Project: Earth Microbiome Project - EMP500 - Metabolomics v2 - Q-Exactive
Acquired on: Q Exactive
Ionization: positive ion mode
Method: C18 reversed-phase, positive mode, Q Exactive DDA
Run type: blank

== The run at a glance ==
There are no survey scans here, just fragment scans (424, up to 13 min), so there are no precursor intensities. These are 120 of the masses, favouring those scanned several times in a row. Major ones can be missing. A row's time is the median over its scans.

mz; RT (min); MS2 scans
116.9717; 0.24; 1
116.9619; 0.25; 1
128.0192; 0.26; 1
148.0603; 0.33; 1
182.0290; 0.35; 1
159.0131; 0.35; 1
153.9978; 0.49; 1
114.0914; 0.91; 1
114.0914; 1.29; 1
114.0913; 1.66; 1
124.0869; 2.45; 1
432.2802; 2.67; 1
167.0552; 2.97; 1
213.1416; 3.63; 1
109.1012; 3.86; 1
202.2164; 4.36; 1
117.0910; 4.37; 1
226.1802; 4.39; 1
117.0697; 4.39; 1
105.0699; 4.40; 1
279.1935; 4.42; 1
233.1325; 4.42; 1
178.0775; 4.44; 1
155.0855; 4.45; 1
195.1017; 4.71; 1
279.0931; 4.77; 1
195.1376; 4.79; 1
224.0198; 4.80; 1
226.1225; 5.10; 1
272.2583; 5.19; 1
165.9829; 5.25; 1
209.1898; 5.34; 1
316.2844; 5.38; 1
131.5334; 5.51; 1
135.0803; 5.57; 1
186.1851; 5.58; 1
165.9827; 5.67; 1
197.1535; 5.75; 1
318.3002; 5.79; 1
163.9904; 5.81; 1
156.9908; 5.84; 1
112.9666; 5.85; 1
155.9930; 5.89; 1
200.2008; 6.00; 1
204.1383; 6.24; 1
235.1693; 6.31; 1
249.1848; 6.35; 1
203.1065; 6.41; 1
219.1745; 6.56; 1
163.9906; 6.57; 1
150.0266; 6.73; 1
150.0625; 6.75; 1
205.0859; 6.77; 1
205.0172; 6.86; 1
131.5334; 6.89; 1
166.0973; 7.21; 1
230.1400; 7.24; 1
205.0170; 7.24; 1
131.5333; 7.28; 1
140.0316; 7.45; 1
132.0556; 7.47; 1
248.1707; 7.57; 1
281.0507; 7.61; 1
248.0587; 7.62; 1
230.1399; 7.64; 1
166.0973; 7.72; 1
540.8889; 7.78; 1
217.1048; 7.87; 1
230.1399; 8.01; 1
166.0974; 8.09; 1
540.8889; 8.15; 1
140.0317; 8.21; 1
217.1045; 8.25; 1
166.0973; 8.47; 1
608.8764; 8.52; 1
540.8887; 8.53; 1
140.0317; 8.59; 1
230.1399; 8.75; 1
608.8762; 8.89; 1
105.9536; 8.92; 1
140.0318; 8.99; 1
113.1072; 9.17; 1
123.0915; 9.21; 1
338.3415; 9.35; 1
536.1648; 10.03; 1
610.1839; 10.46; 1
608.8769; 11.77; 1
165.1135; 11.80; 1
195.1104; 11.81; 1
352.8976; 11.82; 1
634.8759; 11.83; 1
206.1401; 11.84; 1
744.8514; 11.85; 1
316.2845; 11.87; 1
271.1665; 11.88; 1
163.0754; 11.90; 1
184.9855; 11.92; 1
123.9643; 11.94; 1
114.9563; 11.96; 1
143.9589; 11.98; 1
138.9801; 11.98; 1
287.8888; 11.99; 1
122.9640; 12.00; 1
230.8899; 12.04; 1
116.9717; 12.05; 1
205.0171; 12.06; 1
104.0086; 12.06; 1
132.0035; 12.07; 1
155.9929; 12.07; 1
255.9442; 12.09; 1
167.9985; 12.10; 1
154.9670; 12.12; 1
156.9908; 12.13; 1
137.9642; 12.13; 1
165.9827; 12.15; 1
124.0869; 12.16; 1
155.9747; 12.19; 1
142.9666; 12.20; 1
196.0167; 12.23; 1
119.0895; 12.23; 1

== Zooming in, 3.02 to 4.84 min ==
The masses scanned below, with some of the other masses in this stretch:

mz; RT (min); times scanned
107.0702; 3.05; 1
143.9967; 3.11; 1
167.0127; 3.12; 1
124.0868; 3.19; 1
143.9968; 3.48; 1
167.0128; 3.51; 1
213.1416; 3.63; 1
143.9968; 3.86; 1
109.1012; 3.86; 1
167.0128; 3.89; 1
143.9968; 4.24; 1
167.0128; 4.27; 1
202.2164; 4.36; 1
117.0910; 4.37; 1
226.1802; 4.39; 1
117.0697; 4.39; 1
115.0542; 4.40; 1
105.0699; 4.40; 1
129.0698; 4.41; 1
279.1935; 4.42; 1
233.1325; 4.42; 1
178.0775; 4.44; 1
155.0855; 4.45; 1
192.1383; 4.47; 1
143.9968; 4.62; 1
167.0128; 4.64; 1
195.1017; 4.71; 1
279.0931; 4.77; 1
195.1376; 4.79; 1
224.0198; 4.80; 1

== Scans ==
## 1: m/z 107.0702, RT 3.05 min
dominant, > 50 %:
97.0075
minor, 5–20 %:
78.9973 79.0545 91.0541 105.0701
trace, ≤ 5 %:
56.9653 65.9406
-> C4H11O3+; most likely C4H10O3 as [M+H]+. No structure assigned. Some main peaks are unassigned, so the spectrum may be mixed.

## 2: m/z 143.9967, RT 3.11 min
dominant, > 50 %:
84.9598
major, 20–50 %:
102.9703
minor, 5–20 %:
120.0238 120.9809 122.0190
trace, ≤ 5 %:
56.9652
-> Reads as inorganic or metal-containing ion.

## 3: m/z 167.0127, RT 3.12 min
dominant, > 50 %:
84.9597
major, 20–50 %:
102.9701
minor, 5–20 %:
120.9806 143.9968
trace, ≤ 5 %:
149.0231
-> Reads as inorganic or metal-containing ion.

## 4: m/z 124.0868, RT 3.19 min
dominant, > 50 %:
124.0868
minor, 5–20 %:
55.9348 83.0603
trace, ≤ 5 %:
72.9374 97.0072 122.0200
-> Tentative composition C6H10N3+. This scan alone may not settle the call.

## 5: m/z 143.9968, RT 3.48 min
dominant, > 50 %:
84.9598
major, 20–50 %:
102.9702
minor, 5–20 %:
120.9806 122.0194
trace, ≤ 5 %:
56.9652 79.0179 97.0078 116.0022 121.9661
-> Reads as inorganic or metal-containing ion.

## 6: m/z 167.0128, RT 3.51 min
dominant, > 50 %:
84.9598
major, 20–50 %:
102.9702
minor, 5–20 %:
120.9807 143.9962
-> Reads as inorganic or metal-containing ion.

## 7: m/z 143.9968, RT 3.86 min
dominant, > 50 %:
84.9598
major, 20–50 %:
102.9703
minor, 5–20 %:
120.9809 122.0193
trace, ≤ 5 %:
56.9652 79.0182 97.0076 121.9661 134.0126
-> Reads as inorganic or metal-containing ion.

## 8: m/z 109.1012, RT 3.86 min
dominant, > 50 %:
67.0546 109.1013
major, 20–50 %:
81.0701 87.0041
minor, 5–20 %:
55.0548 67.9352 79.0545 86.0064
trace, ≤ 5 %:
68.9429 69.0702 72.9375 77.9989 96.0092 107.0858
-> The ion is C8H13+.
Assigned peaks: m/z 109.1013 precursor; m/z 81.0701 C6H9+; m/z 79.0545 C6H7+; m/z 67.0546 C5H7+; m/z 55.0548 C4H7+

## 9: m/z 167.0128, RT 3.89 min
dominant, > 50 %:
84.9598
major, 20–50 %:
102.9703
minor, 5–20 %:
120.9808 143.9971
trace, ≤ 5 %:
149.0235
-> Reads as inorganic or metal-containing ion.

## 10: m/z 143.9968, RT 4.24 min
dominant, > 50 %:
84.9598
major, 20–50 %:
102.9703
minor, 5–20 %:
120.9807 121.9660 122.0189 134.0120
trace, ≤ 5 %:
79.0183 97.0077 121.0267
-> Reads as inorganic or metal-containing ion.

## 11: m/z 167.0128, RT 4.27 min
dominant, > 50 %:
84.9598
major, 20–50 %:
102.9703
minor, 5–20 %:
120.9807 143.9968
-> Reads as inorganic or metal-containing ion.

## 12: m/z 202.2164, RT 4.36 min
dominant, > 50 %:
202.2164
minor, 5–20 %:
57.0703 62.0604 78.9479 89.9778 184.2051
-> The ion is C12H28NO+.
Assigned peaks: m/z 202.2164 precursor; m/z 184.2051 C12H26N+; m/z 62.0604 C2H8NO+; m/z 57.0703 C4H9+

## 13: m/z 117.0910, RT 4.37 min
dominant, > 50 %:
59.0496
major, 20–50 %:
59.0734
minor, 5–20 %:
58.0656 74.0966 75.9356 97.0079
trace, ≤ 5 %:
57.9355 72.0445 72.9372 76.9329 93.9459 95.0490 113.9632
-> The ion is C6H13O2+.
Assigned peaks: m/z 59.0496 C3H7O+

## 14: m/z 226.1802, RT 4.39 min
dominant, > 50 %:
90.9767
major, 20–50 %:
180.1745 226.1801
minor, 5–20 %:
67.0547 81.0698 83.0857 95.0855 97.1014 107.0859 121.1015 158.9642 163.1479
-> Tentative composition C13H24NO2+. Some main peaks are unassigned, so the spectrum may be mixed.

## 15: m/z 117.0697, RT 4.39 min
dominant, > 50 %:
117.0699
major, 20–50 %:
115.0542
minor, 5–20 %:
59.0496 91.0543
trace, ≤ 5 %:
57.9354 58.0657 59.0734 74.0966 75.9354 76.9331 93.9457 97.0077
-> The ion is C9H9+. This scan alone may not settle the call.

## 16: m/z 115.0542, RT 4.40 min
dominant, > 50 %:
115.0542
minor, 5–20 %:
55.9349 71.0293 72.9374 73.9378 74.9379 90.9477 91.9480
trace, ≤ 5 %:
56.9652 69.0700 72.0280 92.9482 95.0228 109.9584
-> Reads as inorganic or metal-containing ion.

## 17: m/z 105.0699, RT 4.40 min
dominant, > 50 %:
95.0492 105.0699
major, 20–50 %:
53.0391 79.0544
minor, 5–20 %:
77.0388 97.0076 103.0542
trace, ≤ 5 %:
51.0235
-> The ion is C8H9+.

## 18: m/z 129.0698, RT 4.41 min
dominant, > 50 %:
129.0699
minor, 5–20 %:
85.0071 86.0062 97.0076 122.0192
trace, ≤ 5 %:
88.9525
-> The ion is C10H9+. Another ion of the same compound would help confirm this.

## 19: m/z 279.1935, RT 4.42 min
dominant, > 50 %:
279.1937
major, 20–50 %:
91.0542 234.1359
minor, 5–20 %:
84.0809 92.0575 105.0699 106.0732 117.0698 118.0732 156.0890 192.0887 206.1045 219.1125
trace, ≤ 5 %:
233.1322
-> The ion is C20H24N+. What was isolated is the M+1 isotope of that ion.

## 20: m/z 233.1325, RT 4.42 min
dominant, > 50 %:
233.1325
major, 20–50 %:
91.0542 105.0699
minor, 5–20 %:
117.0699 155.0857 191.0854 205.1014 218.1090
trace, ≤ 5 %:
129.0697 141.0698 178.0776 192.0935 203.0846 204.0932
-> The ion is C18H17+.
Assigned peaks: m/z 233.1325 precursor; m/z 218.1090 C17H14+•; m/z 205.1014 C16H13+; m/z 204.0932 C16H12+•; m/z 203.0846 C16H11+; m/z 191.0854 C15H11+; m/z 155.0857 C12H11+; m/z 141.0698 C11H9+; m/z 117.0699 C9H9+; m/z 105.0699 C8H9+; m/z 91.0542 C7H7+

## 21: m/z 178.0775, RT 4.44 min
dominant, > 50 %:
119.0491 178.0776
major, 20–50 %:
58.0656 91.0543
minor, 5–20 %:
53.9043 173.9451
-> No annotation.

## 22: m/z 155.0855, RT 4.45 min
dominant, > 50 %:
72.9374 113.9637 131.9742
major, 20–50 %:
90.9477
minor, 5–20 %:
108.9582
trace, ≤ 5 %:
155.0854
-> Tentative composition C12H11+. May be an in-source fragment. Some main peaks are unassigned, so the spectrum may be mixed.

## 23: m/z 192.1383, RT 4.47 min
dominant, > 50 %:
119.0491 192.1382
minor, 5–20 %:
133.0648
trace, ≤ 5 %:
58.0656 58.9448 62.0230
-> The ion is C12H18NO+.
Assigned peaks: m/z 192.1382 precursor; m/z 133.0648 C9H9O+; m/z 119.0491 C8H7O+; m/z 58.0656 C3H8N+

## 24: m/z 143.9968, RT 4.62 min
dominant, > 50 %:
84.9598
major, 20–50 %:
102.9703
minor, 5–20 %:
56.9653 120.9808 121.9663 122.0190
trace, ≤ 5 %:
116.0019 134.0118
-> Reads as inorganic or metal-containing ion.

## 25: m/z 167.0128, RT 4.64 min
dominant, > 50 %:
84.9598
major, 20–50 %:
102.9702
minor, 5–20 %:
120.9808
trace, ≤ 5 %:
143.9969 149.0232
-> Reads as inorganic or metal-containing ion.

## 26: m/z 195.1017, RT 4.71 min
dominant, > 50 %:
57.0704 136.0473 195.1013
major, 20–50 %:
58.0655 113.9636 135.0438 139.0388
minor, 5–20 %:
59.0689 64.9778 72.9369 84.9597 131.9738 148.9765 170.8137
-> Tentative composition C11H15O3+.
Assigned peaks: m/z 195.1013 precursor; m/z 139.0388 C7H7O3+; m/z 135.0438 C8H7O2+; m/z 57.0704 C4H9+

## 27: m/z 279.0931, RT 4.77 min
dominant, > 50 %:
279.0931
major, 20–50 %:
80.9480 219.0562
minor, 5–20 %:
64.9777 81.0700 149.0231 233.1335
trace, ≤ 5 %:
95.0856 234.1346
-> The ion is C18H16OP+.

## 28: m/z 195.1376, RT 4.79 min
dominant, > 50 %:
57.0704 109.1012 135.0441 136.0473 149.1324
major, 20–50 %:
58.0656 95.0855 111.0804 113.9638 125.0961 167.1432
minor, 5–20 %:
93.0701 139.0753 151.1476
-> The ion is C12H19O2+.
Assigned peaks: m/z 167.1432 C11H19O+; m/z 151.1476 C11H19+; m/z 149.1324 C11H17+; m/z 139.0753 C8H11O2+; m/z 125.0961 C8H13O+; m/z 111.0804 C7H11O+; m/z 109.1012 C8H13+; m/z 95.0855 C7H11+; m/z 93.0701 C7H9+; m/z 57.0704 C4H9+

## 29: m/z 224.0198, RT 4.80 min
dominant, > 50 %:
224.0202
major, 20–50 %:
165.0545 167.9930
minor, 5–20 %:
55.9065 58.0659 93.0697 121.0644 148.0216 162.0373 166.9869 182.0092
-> C10H10NOS2+; most likely C10H9NOS2 as [M+H]+. No structure assigned. Class: Benzothiazoles.
Assigned peaks: m/z 224.0202 precursor; m/z 182.0092 C8H8NS2+; m/z 167.9930 C7H6NS2+; m/z 162.0373 C9H8NS+; m/z 148.0216 C8H6NS+; m/z 121.0644 C8H9O+; m/z 93.0697 C7H9+
Candidates for C10H9NOS2 [M+H]+, with the chance of each: 1-(1,3-benzothiazol-2-ylsulfanyl)propan-2-one, CC(=O)CSc1nc2ccccc2s1, p=0.39; 3-(1,3-benzothiazol-2-ylsulfanyl)prop-2-en-1-ol, OCC=CSc1nc2ccccc2s1, p=0.04; other, p=0.57

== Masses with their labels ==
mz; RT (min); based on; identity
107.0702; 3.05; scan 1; probably C4H10O3 [M+H]+ (the spectrum may be mixed)
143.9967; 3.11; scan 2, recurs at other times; probably an inorganic or metal-containing ion (perhaps background, or a peak's tail)
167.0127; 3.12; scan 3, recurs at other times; probably an inorganic or metal-containing ion (perhaps background, or a peak's tail)
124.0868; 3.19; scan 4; tentatively C6H10N3+
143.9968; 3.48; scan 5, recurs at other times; probably an inorganic or metal-containing ion (perhaps background, or a peak's tail)
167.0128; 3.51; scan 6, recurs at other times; probably an inorganic or metal-containing ion (perhaps background, or a peak's tail)
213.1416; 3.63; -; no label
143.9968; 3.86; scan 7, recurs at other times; probably an inorganic or metal-containing ion (perhaps background, or a peak's tail)
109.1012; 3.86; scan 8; C8H13+
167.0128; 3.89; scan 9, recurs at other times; probably an inorganic or metal-containing ion (perhaps background, or a peak's tail)
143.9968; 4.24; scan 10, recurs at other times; probably an inorganic or metal-containing ion (perhaps background, or a peak's tail)
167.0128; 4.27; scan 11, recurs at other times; probably an inorganic or metal-containing ion (perhaps background, or a peak's tail)
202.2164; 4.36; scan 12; C12H28NO+
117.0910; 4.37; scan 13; C6H13O2+
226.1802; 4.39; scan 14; tentatively C13H24NO2+ (the spectrum may be mixed)
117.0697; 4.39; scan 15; probably C9H9+
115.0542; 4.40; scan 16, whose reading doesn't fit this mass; no label
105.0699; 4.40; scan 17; probably C8H9+
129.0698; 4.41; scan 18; probably C10H9+
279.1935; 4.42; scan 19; perhaps an isotope peak of C20H24N+
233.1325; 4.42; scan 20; C18H17+
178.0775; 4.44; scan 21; no label
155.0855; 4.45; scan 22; tentatively C12H11+ (the spectrum may be mixed)
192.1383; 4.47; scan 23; C12H18NO+
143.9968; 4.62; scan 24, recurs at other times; probably an inorganic or metal-containing ion (perhaps background, or a peak's tail)
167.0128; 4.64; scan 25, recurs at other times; probably an inorganic or metal-containing ion (perhaps background, or a peak's tail)
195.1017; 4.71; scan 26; tentatively C11H15O3+
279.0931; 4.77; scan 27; probably C18H16OP+
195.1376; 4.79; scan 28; C12H19O2+
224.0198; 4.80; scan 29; probably C10H9NOS2 [M+H]+